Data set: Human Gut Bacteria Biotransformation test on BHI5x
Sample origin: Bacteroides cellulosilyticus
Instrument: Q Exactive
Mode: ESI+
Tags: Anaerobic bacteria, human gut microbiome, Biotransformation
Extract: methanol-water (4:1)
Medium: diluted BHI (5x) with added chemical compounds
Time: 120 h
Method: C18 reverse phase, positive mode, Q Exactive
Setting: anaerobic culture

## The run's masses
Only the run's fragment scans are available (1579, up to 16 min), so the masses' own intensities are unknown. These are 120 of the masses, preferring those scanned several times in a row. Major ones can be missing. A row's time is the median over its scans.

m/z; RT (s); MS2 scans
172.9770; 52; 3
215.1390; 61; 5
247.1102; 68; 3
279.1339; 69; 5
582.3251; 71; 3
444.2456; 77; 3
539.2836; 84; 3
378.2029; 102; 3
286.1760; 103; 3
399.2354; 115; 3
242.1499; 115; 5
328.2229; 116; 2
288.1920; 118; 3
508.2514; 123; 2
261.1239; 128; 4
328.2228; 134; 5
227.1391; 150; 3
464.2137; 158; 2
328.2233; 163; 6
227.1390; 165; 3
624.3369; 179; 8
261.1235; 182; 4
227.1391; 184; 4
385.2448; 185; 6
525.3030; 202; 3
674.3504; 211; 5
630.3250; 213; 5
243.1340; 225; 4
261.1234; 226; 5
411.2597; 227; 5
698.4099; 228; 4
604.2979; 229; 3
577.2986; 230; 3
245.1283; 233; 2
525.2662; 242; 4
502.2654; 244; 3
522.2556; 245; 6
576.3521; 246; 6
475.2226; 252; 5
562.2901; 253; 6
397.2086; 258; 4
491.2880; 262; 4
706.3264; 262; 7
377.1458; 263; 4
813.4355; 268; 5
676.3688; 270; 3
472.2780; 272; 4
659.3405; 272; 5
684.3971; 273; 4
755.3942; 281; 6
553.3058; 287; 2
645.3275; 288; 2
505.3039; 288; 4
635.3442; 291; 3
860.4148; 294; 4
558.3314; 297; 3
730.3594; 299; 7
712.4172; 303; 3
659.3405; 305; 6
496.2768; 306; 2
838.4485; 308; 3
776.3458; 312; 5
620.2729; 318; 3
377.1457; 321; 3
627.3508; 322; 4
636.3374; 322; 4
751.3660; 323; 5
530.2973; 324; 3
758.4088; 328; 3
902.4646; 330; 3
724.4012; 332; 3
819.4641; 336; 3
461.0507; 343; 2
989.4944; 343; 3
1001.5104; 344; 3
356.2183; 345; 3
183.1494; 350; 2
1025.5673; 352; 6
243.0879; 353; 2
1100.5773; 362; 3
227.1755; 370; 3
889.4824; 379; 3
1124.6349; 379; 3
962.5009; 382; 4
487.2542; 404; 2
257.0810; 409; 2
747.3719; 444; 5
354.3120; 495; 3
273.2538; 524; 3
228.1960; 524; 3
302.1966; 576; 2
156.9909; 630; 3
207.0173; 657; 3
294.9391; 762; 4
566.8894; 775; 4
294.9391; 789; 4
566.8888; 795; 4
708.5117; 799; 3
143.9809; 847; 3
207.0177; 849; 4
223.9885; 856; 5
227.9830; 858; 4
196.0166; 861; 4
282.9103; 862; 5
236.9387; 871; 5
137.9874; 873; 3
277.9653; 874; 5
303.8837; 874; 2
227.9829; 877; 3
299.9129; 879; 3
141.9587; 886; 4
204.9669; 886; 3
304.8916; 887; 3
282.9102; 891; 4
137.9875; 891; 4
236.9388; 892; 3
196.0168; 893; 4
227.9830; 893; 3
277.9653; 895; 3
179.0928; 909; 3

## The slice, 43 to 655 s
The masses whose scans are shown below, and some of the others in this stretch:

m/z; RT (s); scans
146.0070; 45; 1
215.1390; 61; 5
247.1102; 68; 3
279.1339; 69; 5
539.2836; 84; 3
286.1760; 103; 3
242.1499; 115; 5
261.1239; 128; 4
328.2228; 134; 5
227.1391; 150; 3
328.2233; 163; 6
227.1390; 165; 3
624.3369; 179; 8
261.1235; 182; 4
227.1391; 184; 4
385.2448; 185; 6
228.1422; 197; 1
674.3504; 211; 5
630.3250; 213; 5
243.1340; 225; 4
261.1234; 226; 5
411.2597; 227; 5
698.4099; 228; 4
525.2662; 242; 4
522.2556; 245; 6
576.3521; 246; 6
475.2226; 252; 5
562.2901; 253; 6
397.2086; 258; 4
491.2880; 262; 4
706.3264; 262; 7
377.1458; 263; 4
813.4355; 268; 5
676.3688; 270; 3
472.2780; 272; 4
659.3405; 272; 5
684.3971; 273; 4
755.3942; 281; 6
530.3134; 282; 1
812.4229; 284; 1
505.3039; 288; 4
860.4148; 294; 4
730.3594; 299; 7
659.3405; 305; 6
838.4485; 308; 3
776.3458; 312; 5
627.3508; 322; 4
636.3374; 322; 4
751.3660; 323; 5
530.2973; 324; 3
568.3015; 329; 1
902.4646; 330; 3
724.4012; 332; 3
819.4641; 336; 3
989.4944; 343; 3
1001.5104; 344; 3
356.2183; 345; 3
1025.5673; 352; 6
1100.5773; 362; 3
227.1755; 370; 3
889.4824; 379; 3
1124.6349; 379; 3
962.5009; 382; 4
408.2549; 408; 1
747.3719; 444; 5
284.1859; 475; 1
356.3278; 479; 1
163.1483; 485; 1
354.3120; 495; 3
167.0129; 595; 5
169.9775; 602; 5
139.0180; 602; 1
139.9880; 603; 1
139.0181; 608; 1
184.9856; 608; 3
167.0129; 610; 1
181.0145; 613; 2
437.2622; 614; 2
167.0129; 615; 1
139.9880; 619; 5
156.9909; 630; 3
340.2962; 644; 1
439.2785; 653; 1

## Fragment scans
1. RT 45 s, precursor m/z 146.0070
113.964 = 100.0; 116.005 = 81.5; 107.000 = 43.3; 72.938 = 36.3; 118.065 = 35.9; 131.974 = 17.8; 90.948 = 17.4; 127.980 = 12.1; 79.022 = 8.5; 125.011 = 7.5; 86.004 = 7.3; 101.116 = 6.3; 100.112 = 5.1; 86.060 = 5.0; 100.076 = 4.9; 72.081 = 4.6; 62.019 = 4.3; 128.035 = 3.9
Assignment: No confident match or formula.

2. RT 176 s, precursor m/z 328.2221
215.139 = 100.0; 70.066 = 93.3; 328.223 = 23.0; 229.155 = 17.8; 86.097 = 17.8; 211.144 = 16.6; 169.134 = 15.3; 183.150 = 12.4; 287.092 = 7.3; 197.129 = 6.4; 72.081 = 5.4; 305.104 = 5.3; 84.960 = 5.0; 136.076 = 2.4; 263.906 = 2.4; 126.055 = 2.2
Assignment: Ion C16H30N3O4+, likely [M+H]+ of C16H29N3O4; structure open. Estimated probability 0.98.
Possible structures for C16H29N3O4 [M+H]+ (probability): Ile-Pro-Val, CCC(C)C(N)C(=O)N1CCCC1C(=O)NC(C(=O)O)C(C)C (0.28); Leu-Pro-Val, CC(C)CC(N)C(=O)N1CCCC1C(=O)NC(C(=O)O)C(C)C (0.10); CCC(C)C(NC(=O)C1CCCN1C(=O)C(N)C(C)C)C(=O)O (0.03); not listed (0.59)
Peaks: 70.066 C4H8N+; 72.081 C4H10N+; 86.097 C5H12N+; 169.134 C9H17N2O+; 183.150 C10H19N2O+; 197.129 C10H17N2O2+; 211.144 C11H19N2O2+; 215.139 C10H19N2O3+; 229.155 C11H21N2O3+ (loss of C5H9NO); 328.223 C16H30N3O4+ (precursor)

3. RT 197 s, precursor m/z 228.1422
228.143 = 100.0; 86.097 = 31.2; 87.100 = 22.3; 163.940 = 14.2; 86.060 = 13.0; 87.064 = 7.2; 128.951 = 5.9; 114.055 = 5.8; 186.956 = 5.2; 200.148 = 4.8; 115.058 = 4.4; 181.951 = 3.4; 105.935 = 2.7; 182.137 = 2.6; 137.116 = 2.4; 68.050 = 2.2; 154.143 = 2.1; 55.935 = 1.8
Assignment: Composition C11H19N2O3+; not identified further. What was isolated is the M+1 isotope of that ion.

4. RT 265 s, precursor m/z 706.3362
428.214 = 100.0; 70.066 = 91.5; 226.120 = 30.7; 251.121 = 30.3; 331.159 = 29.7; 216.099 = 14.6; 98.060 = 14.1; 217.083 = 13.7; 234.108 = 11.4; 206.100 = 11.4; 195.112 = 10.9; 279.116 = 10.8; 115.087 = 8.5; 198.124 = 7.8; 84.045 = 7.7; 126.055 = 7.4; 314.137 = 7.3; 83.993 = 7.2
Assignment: By mass alone: 126.055 C6H8NO2+, 115.087 C5H11N2O+, 98.060 C5H8NO+, 84.045 C4H6NO+, 70.066 C4H8N+. Often a marker: 70.066 (proline immonium); isomers are possible.

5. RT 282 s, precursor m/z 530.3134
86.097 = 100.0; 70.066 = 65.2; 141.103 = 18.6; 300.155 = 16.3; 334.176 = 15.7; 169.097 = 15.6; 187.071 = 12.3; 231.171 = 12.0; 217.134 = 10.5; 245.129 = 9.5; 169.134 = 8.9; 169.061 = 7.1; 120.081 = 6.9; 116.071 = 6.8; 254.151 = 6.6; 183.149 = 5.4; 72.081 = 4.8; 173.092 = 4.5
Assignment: By mass alone: 169.134 C9H17N2O+, 169.097 C8H13N2O2+, 169.061 C7H9N2O3+, 141.103 C7H13N2O+, 120.081 C8H10N+, 116.071 C5H10NO2+, 86.097 C5H12N+, 70.066 C4H8N+. Often a marker: 86.097 (leucine or isoleucine immonium), 70.066 (proline immonium); isomers are possible.

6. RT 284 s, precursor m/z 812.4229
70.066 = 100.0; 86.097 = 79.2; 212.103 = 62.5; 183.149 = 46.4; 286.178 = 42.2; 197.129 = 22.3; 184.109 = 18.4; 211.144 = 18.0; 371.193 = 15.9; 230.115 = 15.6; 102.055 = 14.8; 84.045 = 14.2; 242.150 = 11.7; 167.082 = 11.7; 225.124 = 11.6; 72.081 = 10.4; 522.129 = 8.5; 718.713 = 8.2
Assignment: By mass alone: 167.082 C8H11N2O2+, 102.055 C4H8NO2+, 86.097 C5H12N+, 84.045 C4H6NO+, 72.081 C4H10N+, 70.066 C4H8N+. Often a marker: 86.097 (leucine or isoleucine immonium), 70.066 (proline immonium); isomers are possible.

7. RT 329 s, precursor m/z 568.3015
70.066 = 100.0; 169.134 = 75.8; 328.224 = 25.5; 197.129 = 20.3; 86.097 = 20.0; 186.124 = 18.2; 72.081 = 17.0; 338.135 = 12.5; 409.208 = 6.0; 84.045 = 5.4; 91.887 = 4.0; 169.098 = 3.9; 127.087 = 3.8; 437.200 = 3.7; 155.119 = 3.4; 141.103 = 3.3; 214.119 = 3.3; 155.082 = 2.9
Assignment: Candidate ion formulas, none certain: C31H42N3O7+, score 0.21. By mass alone: 169.134 C9H17N2O+, 86.097 C5H12N+, 84.045 C4H6NO+, 72.081 C4H10N+, 70.066 C4H8N+. Often a marker: 86.097 (leucine or isoleucine immonium), 70.066 (proline immonium); isomers are possible.

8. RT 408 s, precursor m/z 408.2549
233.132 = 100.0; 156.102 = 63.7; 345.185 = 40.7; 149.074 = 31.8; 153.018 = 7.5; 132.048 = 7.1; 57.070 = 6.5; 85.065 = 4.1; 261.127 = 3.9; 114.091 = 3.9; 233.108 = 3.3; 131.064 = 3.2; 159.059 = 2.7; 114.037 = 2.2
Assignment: Candidate ion formulas, none certain: C26H34NO3+, score 0.18. By mass alone: 156.102 C8H14NO2+, 57.070 C4H9+.

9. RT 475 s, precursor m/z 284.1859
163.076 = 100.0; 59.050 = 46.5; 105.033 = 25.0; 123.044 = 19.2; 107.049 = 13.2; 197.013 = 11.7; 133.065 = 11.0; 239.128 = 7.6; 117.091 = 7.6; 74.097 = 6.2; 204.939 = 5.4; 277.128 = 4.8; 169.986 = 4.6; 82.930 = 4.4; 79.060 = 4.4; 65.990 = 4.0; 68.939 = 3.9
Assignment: Tentative composition C15H26NO4+. Estimated probability 0.90.
Peaks: 59.050 C3H7O+; 105.033 C7H5O+; 107.049 C7H7O+; 117.091 C6H13O2+; 123.044 C7H7O2+; 133.065 C9H9O+; 239.128 C13H19O4+ (loss of C2H7N)

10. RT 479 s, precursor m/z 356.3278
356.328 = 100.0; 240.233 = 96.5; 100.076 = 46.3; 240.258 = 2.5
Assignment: Candidate ion formulas, none certain: C20H42N3O2+, score 0.51. The first would be C20H41N3O2 as [M+H]+. If C20H42N3O2+: fragments: 240.233 C15H30NO+, 100.076 C5H10NO+.

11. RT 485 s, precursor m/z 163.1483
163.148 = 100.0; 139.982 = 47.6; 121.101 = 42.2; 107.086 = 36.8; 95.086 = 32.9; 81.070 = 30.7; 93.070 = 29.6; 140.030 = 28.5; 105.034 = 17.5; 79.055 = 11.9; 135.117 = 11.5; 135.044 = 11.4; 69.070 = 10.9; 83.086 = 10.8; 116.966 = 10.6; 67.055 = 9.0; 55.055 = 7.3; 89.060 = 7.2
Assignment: Composition C12H19+; not identified further. Possibly formed in the source. Estimated probability 0.96.
Peaks: 55.055 C4H7+; 67.055 C5H7+ (loss of C7H12); 69.070 C5H9+ (loss of C7H10); 79.055 C6H7+ (loss of C6H12); 81.070 C6H9+ (loss of C6H10); 83.086 C6H11+ (loss of C6H8); 93.070 C7H9+ (loss of C5H10); 95.086 C7H11+ (loss of C5H8); 107.086 C8H11+ (loss of C4H8); 121.101 C9H13+ (loss of C3H6); 135.117 C10H15+ (loss of C2H4); 163.148 C12H19+ (precursor)

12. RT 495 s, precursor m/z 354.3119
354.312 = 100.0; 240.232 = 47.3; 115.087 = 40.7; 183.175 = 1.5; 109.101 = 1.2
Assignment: Candidate ion formulas, none certain: C20H40N3O2+, score 0.88. The first would be C20H39N3O2 as [M+H]+. If C20H40N3O2+: fragment formulas: 240.232 C15H30NO+, 115.087 C5H11N2O+.

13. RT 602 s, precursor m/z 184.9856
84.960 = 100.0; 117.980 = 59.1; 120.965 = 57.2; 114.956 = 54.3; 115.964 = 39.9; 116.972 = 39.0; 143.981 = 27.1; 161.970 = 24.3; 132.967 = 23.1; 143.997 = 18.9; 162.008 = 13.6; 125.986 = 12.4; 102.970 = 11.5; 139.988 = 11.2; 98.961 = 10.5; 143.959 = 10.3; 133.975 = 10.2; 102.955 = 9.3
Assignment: Reads as inorganic or metal-containing ion. Estimated probability 0.80.

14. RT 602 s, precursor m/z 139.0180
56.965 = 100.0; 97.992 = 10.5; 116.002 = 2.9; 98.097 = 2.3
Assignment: Likely calcium adduct ion: CaC4H7N2O+. A better scan would help confirm this. Estimated probability 0.90.

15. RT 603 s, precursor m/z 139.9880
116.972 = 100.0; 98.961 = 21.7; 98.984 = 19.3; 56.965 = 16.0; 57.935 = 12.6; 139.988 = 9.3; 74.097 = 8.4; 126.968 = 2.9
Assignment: Reads as inorganic or metal-containing ion. Estimated probability 0.80.

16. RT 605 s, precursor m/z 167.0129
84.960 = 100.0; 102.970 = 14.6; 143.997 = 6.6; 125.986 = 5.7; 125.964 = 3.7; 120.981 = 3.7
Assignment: Reads as inorganic or metal-containing ion. Estimated probability 0.80.

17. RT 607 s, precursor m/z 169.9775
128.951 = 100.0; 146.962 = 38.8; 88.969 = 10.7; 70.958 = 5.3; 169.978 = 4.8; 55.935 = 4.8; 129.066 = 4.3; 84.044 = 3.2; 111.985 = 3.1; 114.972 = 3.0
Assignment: Reads as inorganic or metal-containing ion. Estimated probability 0.80.

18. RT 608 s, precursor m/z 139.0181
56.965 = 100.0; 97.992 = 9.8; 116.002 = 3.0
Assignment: Likely calcium adduct ion: CaC4H7N2O+. A better scan would help confirm this. Estimated probability 0.90.

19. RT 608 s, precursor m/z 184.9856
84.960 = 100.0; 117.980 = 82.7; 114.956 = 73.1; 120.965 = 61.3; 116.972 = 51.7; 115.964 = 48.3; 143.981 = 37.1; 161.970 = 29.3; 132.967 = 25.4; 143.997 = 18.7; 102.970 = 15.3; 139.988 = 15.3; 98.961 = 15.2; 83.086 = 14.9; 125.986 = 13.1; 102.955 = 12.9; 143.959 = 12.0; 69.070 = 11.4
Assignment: Reads as inorganic or metal-containing ion. Estimated probability 0.80.

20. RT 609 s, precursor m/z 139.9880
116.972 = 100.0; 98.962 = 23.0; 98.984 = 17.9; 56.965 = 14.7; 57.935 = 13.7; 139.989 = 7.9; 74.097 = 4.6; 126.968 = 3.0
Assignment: Reads as inorganic or metal-containing ion. Estimated probability 0.80.

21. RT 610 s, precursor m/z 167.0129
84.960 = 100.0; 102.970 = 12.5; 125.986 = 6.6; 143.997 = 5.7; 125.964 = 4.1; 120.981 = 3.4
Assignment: Reads as inorganic or metal-containing ion. Estimated probability 0.80.

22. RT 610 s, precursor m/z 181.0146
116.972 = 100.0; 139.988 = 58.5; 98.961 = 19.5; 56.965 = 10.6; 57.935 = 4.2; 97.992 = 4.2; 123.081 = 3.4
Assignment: Reads as inorganic or metal-containing ion. Estimated probability 0.80.

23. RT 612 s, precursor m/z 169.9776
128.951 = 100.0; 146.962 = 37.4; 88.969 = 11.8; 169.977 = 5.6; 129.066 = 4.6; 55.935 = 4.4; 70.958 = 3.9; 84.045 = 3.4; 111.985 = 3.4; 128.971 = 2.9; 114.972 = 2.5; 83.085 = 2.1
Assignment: Reads as inorganic or metal-containing ion. Estimated probability 0.80.

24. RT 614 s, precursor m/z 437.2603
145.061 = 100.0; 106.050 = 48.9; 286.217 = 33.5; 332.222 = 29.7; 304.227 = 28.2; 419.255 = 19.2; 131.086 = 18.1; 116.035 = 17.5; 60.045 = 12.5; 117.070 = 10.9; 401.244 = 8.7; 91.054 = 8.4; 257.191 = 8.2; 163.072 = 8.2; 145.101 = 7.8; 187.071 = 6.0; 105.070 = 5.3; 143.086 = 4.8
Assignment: By mass alone: 145.101 C11H13+, 145.061 C5H9N2O3+, 131.086 C10H11+, 117.070 C9H9+, 116.035 C4H6NO3+, 106.050 C3H8NO3+, 105.070 C8H9+, 91.054 C7H7+, 60.045 C2H6NO+.

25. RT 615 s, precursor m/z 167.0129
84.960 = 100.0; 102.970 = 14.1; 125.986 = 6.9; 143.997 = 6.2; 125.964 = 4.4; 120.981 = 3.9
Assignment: Reads as inorganic or metal-containing ion. Estimated probability 0.80.

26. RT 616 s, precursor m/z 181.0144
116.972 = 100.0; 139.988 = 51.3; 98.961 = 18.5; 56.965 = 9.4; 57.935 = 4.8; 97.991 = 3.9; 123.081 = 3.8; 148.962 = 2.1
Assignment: Reads as inorganic or metal-containing ion. Estimated probability 0.80.

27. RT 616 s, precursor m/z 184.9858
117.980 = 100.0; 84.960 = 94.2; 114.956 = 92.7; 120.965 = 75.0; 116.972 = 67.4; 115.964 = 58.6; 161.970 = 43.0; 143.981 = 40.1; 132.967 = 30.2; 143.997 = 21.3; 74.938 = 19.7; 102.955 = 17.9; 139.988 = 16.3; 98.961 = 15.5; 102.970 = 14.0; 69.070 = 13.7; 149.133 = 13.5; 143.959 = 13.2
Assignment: Reads as inorganic or metal-containing ion. Estimated probability 0.80.

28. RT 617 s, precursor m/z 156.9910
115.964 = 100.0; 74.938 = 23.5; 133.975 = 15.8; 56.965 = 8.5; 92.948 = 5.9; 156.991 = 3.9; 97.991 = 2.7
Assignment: Reads as inorganic or metal-containing ion. Estimated probability 0.80.

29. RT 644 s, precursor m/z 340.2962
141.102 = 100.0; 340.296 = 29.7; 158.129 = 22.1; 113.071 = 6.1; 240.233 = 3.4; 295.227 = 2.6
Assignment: Ion C19H38N3O2+, likely [M+H]+ of C19H37N3O2; structure open. Estimated probability 0.83.
Peaks: 113.071 C5H9N2O+; 141.102 C7H13N2O+; 158.129 C7H16N3O+; 340.296 C19H38N3O2+ (precursor)

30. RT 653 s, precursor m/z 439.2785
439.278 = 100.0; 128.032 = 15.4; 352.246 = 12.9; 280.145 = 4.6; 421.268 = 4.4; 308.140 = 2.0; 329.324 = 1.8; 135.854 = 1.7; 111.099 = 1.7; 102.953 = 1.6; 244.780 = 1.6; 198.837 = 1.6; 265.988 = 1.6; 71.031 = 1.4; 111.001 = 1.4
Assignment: Ion C21H40N2NaO6+, likely [M+Na]+ of C21H40N2O6; structure open. A better scan would help confirm this. Estimated probability 0.92.
Possible structures for C21H40N2O6 [M+Na]+ (probability): CCCCCCCCCCCCCC(O)CC(=O)NCC(=O)NC(CO)C(=O)O (in silico) (0.06); CC(C)CCCCCCCCCCC(O)CC(=O)NCC(=O)NC(CO)C(=O)O (in silico) (0.05); not listed (0.89)
Peaks: 128.032 C3H7NNaO3+; 352.246 C18H35NNaO4+ (loss of C3H5NO2); 421.268 C21H38N2NaO5+ (loss of H2O); 439.278 C21H40N2NaO6+ (precursor)

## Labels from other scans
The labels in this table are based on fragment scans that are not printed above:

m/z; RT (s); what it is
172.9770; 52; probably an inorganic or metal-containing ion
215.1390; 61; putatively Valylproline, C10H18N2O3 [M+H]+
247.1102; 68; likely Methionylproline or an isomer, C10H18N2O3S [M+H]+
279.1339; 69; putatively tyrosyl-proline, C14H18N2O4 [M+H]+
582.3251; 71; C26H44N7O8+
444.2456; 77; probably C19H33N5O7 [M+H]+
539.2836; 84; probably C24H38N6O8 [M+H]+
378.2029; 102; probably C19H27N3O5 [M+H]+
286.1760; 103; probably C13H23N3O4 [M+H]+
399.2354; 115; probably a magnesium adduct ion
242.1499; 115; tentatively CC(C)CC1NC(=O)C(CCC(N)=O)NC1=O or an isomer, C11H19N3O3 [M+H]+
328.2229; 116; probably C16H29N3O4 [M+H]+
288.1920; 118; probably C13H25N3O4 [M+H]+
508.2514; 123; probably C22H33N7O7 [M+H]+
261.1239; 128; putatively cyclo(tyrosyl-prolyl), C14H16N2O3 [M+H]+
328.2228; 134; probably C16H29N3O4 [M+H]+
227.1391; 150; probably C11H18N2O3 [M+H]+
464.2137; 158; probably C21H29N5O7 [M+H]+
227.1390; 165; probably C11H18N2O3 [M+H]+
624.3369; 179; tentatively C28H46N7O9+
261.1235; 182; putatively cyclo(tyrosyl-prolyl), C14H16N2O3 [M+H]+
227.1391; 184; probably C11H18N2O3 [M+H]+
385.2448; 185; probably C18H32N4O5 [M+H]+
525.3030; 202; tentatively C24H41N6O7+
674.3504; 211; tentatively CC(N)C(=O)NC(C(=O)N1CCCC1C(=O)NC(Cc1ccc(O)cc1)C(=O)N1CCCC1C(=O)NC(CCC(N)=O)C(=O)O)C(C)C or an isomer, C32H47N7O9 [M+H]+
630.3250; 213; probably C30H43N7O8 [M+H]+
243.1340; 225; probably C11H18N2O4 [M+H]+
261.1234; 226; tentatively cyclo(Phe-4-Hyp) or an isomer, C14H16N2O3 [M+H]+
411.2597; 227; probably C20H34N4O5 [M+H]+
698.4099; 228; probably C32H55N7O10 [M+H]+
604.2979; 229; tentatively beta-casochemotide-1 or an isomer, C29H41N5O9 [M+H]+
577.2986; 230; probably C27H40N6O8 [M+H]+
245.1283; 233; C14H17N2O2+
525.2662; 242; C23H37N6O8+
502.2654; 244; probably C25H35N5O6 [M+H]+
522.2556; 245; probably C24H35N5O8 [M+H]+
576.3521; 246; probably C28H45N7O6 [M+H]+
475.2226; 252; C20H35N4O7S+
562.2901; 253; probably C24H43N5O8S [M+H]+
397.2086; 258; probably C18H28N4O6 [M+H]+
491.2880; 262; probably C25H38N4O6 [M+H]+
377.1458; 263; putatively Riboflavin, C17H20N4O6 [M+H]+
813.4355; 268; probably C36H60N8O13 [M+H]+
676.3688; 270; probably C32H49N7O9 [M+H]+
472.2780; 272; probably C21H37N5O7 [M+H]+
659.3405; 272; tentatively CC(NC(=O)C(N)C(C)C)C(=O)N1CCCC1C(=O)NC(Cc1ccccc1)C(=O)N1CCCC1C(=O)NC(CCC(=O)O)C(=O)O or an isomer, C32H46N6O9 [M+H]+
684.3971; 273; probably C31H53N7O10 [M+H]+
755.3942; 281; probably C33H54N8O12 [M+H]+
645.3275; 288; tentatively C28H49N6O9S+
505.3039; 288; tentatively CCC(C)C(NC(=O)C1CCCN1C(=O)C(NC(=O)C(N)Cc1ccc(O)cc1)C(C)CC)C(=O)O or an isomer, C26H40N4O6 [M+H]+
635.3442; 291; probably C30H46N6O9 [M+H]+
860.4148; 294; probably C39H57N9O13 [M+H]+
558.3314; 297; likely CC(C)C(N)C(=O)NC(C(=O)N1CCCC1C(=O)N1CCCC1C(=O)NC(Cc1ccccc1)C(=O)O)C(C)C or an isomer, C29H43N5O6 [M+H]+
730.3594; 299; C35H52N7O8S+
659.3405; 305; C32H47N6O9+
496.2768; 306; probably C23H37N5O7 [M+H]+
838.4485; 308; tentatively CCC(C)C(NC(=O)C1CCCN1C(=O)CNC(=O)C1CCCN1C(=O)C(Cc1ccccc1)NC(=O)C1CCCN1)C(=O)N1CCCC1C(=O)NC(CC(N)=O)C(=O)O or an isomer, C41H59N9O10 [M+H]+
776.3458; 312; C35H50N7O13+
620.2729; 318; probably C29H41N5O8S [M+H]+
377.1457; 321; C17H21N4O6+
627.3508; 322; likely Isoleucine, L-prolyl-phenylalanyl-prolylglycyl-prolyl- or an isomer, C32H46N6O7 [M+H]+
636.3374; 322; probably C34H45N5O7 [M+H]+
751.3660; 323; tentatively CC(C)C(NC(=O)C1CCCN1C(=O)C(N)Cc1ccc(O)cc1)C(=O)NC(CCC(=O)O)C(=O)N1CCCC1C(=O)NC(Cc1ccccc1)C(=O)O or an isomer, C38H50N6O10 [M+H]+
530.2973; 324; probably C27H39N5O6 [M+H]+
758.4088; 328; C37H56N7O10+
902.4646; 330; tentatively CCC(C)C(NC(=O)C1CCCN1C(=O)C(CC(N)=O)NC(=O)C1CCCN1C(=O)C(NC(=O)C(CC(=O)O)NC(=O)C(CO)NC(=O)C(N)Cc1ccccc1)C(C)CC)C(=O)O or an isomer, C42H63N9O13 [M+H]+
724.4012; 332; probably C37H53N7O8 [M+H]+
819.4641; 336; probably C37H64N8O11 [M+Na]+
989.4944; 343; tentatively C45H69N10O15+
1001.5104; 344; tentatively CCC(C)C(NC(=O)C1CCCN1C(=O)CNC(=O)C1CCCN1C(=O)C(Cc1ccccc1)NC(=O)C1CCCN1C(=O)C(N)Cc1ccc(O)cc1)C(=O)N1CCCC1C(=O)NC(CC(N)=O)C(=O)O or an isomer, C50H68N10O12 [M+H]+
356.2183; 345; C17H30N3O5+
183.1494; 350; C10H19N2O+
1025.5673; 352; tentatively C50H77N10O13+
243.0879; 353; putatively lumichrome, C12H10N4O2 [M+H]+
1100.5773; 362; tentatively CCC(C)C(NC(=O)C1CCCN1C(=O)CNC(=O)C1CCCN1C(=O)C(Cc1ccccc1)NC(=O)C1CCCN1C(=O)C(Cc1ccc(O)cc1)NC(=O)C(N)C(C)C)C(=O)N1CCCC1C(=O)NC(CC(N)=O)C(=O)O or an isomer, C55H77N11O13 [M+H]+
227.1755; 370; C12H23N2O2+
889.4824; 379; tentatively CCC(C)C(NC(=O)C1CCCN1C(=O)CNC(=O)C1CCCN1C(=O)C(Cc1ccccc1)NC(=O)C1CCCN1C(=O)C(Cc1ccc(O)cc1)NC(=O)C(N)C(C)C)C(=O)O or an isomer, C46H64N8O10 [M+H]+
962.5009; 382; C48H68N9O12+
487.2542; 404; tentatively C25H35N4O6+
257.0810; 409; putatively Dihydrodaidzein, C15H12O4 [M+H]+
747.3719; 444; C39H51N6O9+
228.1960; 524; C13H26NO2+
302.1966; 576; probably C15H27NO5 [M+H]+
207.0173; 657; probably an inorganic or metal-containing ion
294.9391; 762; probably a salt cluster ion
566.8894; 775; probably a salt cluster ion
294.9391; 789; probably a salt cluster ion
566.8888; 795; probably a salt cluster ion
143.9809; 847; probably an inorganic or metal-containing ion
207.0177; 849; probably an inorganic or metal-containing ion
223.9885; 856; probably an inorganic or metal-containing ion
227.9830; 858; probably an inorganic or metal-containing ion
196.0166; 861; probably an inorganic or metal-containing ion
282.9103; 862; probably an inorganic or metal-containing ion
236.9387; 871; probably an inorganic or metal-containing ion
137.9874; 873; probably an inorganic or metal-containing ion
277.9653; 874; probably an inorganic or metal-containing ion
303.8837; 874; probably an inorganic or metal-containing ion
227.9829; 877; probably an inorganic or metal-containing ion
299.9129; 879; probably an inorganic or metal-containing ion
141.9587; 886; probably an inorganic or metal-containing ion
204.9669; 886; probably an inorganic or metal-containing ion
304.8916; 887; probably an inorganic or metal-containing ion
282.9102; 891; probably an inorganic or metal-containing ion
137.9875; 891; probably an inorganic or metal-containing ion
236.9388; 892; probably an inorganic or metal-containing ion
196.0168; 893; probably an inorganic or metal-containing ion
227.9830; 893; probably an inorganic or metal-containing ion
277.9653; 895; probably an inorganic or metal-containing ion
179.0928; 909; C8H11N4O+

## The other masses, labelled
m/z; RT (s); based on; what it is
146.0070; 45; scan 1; unknown
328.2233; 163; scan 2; probably C16H29N3O4 [M+H]+
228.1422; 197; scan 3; perhaps an isotope peak of C11H19N2O3+
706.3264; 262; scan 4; unknown
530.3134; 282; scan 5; unknown
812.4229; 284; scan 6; unknown
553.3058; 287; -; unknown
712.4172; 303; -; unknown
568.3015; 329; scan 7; unknown
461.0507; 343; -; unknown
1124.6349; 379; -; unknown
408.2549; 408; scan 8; unknown
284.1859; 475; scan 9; tentatively C15H26NO4+
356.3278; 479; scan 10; unknown
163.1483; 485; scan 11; C12H19+
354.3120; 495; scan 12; unknown
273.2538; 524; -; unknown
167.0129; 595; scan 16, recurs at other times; probably an inorganic or metal-containing ion (perhaps background, or a peak's tail)
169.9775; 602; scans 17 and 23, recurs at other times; probably an inorganic or metal-containing ion (perhaps background, or a peak's tail)
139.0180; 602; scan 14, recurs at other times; probably a calcium adduct ion (perhaps background, or a peak's tail)
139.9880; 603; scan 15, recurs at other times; probably an inorganic or metal-containing ion (perhaps background, or a peak's tail)
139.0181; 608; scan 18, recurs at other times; probably a calcium adduct ion (perhaps background, or a peak's tail)
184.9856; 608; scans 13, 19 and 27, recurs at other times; probably an inorganic or metal-containing ion (perhaps background, or a peak's tail)
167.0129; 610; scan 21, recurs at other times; probably an inorganic or metal-containing ion (perhaps background, or a peak's tail)
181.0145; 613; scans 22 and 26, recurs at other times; probably an inorganic or metal-containing ion (perhaps background, or a peak's tail)
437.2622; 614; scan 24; unknown
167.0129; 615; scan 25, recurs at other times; probably an inorganic or metal-containing ion (perhaps background, or a peak's tail)
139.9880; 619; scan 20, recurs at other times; probably an inorganic or metal-containing ion (perhaps background, or a peak's tail)
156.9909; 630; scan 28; probably an inorganic or metal-containing ion
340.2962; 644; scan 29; probably C19H37N3O2 [M+H]+
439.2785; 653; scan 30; probably C21H40N2O6 [M+Na]+
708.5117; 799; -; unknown